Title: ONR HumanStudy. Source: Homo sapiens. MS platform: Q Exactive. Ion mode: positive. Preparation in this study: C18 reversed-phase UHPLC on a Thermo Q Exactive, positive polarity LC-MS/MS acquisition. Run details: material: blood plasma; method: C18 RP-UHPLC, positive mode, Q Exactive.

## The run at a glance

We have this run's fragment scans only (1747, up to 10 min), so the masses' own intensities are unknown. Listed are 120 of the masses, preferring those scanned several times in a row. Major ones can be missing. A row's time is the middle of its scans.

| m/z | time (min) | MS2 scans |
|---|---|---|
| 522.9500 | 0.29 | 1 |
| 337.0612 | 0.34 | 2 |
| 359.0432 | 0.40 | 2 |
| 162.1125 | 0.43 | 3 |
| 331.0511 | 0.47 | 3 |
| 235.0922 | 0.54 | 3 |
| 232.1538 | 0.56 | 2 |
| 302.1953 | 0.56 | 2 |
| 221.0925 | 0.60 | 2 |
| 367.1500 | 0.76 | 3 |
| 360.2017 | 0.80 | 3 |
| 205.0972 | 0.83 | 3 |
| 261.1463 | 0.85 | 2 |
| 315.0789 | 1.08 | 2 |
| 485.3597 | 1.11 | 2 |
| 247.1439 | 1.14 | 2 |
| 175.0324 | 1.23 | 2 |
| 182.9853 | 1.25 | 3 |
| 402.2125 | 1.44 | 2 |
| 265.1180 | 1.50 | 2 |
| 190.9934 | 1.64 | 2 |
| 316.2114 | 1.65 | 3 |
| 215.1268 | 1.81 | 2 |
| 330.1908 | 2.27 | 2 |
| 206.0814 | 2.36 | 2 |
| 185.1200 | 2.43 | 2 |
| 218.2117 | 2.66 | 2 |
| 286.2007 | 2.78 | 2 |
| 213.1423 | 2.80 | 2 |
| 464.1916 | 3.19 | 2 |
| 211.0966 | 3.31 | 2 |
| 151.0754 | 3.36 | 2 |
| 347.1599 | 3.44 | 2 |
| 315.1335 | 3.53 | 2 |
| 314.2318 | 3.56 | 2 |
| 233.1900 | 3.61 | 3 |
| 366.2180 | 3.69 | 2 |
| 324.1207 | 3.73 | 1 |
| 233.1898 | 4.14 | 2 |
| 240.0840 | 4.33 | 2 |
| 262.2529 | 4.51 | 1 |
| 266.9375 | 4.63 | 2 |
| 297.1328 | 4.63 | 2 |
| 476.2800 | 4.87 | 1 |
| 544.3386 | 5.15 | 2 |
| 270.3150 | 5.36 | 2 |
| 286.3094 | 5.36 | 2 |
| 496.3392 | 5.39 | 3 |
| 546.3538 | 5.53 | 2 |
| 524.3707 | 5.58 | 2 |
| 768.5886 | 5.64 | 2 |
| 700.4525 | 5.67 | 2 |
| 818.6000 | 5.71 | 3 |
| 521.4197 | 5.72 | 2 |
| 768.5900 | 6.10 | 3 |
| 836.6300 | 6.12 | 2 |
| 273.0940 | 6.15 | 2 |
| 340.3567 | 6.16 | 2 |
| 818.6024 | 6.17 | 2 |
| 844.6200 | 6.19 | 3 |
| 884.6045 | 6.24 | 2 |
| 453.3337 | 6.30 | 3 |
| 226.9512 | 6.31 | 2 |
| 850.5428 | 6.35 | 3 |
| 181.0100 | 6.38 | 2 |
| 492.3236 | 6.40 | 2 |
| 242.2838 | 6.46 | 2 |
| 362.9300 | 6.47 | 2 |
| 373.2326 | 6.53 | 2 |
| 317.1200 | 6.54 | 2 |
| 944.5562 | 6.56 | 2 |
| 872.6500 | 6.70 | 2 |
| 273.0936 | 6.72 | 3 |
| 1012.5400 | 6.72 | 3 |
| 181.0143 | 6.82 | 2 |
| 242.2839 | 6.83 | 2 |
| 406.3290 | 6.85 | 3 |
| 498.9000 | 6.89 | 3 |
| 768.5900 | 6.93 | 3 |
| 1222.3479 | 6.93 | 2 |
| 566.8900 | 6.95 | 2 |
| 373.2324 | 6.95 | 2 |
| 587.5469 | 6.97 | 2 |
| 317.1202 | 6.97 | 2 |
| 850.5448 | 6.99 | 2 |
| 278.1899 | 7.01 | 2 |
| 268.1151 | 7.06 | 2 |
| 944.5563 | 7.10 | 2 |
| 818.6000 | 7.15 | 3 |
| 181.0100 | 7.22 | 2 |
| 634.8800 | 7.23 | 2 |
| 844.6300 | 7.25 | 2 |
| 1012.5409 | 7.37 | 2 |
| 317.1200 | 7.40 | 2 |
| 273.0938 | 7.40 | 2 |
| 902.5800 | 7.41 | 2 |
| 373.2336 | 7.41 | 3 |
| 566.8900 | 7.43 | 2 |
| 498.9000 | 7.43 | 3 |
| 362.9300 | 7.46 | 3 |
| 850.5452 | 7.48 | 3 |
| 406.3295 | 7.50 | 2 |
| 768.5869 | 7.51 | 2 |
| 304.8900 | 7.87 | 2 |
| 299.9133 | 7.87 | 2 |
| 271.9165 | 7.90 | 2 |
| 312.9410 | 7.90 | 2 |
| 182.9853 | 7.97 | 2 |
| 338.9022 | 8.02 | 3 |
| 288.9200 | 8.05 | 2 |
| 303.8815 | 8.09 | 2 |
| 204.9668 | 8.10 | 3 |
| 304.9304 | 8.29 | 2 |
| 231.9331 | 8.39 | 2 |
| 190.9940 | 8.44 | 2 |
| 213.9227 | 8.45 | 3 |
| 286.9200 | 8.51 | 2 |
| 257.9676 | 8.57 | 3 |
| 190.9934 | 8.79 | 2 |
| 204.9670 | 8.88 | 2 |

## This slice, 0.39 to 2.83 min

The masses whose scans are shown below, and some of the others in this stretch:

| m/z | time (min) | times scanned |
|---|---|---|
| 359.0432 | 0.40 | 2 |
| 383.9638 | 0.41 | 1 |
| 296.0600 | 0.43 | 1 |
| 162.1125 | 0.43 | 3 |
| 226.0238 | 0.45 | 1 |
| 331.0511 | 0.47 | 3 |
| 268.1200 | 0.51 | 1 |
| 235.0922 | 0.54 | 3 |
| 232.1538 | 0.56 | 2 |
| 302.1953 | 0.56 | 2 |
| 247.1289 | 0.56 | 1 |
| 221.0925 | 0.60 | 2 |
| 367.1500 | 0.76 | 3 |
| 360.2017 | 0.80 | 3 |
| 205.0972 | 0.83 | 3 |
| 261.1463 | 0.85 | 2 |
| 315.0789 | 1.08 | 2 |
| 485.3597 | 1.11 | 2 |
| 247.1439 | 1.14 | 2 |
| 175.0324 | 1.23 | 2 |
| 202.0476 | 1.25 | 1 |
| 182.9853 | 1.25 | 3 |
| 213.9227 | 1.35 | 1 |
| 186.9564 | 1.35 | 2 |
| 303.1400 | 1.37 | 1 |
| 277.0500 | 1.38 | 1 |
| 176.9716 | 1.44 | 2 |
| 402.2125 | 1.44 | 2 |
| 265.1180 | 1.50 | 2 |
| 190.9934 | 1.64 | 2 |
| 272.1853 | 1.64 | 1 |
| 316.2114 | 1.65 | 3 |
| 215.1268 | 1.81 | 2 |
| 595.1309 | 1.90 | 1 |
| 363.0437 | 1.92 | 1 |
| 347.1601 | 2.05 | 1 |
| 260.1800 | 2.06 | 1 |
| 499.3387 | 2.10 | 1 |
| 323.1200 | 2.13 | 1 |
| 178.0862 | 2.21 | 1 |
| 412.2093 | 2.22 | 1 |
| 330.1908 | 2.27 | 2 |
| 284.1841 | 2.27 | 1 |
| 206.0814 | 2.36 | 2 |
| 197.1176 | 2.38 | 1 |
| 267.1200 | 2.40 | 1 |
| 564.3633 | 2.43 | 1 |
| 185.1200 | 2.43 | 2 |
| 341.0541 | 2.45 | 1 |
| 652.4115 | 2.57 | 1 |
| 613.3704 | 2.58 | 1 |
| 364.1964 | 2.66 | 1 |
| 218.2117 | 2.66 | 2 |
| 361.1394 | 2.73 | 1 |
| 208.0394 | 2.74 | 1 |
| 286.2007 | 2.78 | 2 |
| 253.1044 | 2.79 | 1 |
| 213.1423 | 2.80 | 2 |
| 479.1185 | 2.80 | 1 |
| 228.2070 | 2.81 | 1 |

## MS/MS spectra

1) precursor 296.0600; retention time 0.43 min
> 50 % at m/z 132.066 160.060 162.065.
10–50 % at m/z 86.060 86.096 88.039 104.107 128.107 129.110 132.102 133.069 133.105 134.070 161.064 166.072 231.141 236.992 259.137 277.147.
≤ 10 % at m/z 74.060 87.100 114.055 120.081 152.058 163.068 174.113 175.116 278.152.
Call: Low-mass fragments fit 132.066 C5H10NO3+, 120.081 C8H10N+, 114.055 C5H8NO2+, 88.039 C3H6NO2+, 86.096 C5H12N+, 86.060 C4H8NO+, 74.060 C3H8NO+. Often a marker: 86.096 (leucine or isoleucine immonium); isomers are possible. Formula: undetermined. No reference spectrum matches.

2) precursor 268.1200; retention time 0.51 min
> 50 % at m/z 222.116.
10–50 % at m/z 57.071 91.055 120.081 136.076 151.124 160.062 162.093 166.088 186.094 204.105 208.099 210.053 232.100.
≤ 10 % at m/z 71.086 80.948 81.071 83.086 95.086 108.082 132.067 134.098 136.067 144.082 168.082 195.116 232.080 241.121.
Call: Neutral losses: 2 H2O to 232.100, CH2O2 to 222.116, C2H4O2 to 208.099, CH2O2 + H2O to 204.105. Low-mass fragments fit 144.082 C10H10N+, 120.081 C8H10N+, 108.082 C7H10N+, 95.086 C7H11+, 91.055 C7H7+, 83.086 C6H11+, 81.071 C6H9+, 71.086 C5H11+, 57.071 C4H9+. Often a marker: 120.081 (phenylalanine immonium); isomers are possible. Formula: undetermined. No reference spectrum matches.

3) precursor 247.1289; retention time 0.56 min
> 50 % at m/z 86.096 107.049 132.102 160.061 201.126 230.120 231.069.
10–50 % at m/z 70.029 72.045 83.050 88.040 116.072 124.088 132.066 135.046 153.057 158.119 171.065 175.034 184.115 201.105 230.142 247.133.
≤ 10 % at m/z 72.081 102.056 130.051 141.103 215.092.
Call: Ion C10H19N2O5+, likely [M+H]+ of C10H18N2O5; structure open.
Peaks: 70.029 C3H4NO+; 72.045 C3H6NO+; 72.081 C4H10N+; 83.050 C5H7O+; 86.096 C5H12N+; 88.040 C3H6NO2+; 102.056 C4H8NO2+; 107.049 C7H7O+; 130.051 C5H8NO3+; 132.066 C5H10NO3+; 132.102 C6H14NO2+; 141.103 C7H13N2O+; 160.061 C6H10NO4+ loss of C4H9NO; 171.065 C8H11O4+ loss of C2H8N2O; 175.034 C5H7N2O5+ loss of C5H12

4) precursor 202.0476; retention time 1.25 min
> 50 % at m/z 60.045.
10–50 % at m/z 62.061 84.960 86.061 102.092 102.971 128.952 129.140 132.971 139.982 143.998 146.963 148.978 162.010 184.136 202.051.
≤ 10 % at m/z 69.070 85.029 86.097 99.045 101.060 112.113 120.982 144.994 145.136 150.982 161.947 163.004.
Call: Composition C9H9NNaO3+; not identified further. Another ion of the same compound would help confirm this. Much of the strong signal is not assigned to this ion.

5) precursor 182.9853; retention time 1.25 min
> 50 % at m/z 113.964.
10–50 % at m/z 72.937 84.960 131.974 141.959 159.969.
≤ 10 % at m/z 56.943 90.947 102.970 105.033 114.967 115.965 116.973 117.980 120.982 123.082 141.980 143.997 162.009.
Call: Likely inorganic or metal-containing ion.

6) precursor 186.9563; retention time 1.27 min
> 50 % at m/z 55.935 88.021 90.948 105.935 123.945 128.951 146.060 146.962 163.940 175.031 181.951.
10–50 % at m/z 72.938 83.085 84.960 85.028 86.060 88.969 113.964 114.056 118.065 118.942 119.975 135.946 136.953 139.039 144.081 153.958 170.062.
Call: Likely inorganic or metal-containing ion.

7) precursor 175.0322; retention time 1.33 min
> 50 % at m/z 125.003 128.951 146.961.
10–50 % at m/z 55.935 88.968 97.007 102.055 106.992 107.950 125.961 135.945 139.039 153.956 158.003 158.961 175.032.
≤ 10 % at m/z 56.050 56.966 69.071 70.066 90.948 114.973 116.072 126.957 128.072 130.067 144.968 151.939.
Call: Formula: undetermined. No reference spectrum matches.

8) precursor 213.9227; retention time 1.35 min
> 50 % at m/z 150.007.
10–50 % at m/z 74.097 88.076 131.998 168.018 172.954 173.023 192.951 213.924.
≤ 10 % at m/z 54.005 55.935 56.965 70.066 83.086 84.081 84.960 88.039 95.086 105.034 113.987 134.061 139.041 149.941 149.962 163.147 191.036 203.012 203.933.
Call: Likely inorganic or metal-containing ion. A better scan would help confirm this.

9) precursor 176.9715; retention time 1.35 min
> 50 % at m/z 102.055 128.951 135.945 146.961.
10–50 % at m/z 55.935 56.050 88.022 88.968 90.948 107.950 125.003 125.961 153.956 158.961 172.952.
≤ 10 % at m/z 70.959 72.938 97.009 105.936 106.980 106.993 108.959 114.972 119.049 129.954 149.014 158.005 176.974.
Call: Likely inorganic or metal-containing ion.

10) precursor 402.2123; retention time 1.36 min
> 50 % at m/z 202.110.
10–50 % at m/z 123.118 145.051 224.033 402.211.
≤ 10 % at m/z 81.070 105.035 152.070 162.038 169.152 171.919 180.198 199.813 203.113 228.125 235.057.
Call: Low-mass fragments fit 123.118 C9H15+, 81.070 C6H9+. Formula: undetermined. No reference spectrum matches.

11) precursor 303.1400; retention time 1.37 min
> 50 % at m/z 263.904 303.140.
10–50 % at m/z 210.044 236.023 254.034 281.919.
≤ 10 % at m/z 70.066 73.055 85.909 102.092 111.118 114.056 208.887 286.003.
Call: Low-mass fragments fit 114.056 C5H8NO2+, 111.118 C8H15+, 102.092 C5H12NO+, 70.066 C4H8N+. Formula: undetermined. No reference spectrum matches.

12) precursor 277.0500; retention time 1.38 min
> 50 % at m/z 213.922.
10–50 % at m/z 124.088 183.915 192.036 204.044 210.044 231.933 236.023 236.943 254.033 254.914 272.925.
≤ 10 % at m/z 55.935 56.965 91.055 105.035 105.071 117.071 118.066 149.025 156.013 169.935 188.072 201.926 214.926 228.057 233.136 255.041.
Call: Low-mass fragments fit 117.071 C9H9+, 91.055 C7H7+. Formula: undetermined. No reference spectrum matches.

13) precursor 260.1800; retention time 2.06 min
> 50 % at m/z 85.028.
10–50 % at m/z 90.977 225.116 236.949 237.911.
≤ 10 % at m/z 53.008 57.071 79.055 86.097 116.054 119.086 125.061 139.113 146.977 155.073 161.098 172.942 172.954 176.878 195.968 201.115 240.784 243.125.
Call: Low-mass fragments fit 57.071 C4H9+. Formula: undetermined. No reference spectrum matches.

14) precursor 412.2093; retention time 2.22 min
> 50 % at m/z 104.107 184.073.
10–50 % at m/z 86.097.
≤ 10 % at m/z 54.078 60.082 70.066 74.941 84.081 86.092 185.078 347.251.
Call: Ion C17H35NO8P+, likely [M+H]+ of C17H34NO8P; structure open. Class: Glycerophospholipids.
Peaks: 60.082 C3H10N+; 70.066 C4H8N+; 84.081 C5H10N+; 86.097 C5H12N+; 104.107 C5H14NO+; 184.073 C5H15NO4P+

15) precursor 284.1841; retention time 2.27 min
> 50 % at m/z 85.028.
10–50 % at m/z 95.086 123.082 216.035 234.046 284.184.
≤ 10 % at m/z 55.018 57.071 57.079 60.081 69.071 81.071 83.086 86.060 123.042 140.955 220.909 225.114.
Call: CAR 8:2, C15H25NO4, [M+H]+; acylcarnitine by its class-specific fragments. Double-bond position and branching are not determined.
Peaks: 57.071 C4H9+; 60.081 C3H10N+; 69.071 C5H9+; 81.071 C6H9+; 83.086 C6H11+; 85.028 C4H5O2+; 86.060 C4H8NO+; 95.086 C7H11+; 284.184 C15H26NO4+ (precursor)

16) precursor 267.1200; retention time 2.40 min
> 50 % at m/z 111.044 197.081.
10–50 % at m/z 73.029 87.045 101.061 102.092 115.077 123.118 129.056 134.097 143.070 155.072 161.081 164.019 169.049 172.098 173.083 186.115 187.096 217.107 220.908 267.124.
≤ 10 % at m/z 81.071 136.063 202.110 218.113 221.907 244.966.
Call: Composition C12H20NaO5+; not identified further. Another ion of the same compound would help confirm this.
Peaks: 73.029 C3H5O2+; 81.071 C6H9+; 87.045 C4H7O2+; 101.061 C5H9O2+; 111.044 C6H7O2+; 143.070 C7H11O3+; 161.081 C7H13O4+; 169.049 C8H9O4+; 187.096 C9H15O4+ loss of C3H5NaO; 197.081 C10H13O4+; 217.107 C10H17O5+ loss of C2H3Na

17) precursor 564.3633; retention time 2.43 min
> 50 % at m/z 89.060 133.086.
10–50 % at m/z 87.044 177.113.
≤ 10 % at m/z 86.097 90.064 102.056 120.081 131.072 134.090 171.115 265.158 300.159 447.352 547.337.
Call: Composition C24H54NO13+; not identified further. Class: Organooxygen compounds.
Peaks: 87.044 C4H7O2+; 89.060 C4H9O2+; 133.086 C6H13O3+; 177.113 C8H17O4+

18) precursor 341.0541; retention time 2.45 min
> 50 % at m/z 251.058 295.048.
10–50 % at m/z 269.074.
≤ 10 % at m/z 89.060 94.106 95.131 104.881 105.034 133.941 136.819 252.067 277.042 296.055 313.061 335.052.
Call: Neutral losses: CH2O2 to 295.048. Low-mass fragments fit 89.060 C4H9O2+. Formula: undetermined. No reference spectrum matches.

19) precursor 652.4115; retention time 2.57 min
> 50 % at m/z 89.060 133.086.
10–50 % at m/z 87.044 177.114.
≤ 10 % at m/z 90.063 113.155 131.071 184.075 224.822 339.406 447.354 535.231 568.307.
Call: [M+NH4]+ of C28H58O15. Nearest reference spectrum HO-PEG14-OH, OCCOCCOCCOCCOCCOCCOCCOCCOCCOCCOCCOCCOCCOCCO; the fit is partial, so an isomer is as likely.
Peaks: 87.044 C4H7O2+; 89.060 C4H9O2+; 131.071 C6H11O3+; 133.086 C6H13O3+; 177.114 C11H15NO+•

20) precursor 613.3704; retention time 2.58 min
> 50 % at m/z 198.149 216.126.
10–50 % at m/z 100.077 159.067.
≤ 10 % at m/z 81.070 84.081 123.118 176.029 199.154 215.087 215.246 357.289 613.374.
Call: Low-mass fragments fit 100.077 C5H10NO+, 81.070 C6H9+. Formula: undetermined. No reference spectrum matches.

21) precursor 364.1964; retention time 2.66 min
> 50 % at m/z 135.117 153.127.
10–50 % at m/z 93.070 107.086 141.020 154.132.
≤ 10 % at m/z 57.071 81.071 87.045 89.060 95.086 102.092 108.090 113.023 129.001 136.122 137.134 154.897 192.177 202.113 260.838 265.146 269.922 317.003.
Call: Composition C16H30NO8+; not identified further. Class: Organooxygen compounds.
Peaks: 57.071 C4H9+; 81.071 C6H9+; 89.060 C4H9O2+; 93.070 C7H9+; 95.086 C7H11+; 107.086 C8H11+; 113.023 C5H5O3+; 135.117 C10H15+; 153.127 C10H17O+

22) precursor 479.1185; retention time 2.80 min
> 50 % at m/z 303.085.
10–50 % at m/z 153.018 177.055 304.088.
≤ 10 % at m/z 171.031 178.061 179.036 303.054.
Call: Composition C22H23O12+; not identified further. Class: Flavonoids.
Peaks: 153.018 C7H5O4+; 177.055 C10H9O3+; 303.054 C8H15O12+; 303.085 C16H15O6+

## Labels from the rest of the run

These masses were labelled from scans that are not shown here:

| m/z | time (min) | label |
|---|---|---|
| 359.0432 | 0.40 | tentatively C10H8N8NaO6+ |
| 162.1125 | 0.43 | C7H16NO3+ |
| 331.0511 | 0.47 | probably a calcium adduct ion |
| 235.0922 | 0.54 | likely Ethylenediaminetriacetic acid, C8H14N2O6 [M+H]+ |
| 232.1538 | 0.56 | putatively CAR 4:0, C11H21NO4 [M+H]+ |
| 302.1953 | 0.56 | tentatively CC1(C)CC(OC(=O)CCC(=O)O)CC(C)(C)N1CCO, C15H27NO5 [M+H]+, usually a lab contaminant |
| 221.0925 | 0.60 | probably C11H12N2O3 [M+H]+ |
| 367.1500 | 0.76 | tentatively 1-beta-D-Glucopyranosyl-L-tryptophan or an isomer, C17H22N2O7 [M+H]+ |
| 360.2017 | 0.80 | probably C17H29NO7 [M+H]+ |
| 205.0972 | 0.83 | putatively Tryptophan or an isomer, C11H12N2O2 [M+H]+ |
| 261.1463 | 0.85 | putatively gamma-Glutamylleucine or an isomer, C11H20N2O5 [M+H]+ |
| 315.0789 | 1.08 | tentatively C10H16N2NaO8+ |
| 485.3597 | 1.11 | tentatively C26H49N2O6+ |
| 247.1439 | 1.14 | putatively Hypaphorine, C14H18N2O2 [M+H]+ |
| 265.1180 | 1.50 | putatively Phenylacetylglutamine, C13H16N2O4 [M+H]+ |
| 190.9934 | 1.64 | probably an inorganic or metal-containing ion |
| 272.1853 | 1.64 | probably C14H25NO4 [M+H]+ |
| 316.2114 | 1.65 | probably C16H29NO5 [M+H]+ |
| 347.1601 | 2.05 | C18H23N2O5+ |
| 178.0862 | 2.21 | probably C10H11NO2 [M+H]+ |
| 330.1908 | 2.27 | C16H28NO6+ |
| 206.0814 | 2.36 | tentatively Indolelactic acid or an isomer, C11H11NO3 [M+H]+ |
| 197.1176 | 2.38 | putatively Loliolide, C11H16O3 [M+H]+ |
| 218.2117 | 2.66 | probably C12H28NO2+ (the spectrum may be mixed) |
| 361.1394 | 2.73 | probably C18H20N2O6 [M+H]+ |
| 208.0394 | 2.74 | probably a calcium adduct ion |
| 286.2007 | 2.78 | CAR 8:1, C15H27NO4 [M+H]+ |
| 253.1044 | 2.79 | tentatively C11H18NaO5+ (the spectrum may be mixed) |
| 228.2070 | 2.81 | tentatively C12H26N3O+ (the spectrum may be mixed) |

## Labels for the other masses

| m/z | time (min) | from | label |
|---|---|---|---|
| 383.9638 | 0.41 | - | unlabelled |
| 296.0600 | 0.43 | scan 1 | unlabelled |
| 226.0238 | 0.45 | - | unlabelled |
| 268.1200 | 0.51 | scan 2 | unlabelled |
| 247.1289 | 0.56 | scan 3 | probably C10H18N2O5 [M+H]+ |
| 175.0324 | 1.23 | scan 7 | unlabelled |
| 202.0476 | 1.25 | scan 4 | probably C9H9NNaO3+ (the spectrum may be mixed) |
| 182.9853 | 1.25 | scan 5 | probably an inorganic or metal-containing ion |
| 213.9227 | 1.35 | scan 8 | probably an inorganic or metal-containing ion |
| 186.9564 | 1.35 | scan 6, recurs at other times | probably an inorganic or metal-containing ion (perhaps background, or a peak's tail) |
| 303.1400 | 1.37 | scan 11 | unlabelled |
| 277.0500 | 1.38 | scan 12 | unlabelled |
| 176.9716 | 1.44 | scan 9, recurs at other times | probably an inorganic or metal-containing ion (perhaps background, or a peak's tail) |
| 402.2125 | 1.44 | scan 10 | unlabelled |
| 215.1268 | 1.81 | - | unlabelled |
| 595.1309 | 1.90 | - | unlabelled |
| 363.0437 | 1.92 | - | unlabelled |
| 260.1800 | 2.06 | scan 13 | unlabelled |
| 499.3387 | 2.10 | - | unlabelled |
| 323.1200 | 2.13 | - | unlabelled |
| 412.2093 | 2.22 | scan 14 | probably C17H34NO8P [M+H]+ |
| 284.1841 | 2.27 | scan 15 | CAR 8:2, C15H25NO4 [M+H]+ |
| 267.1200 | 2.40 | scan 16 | probably C12H20NaO5+ |
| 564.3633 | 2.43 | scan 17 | C24H54NO13+ |
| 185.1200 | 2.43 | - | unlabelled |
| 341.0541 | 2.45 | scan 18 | unlabelled |
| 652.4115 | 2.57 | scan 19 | tentatively HO-PEG14-OH or an isomer, C28H58O15 [M+NH4]+, usually a lab contaminant |
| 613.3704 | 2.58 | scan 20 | unlabelled |
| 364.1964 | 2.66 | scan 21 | C16H30NO8+ |
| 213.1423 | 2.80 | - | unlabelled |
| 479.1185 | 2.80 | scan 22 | C22H23O12+ |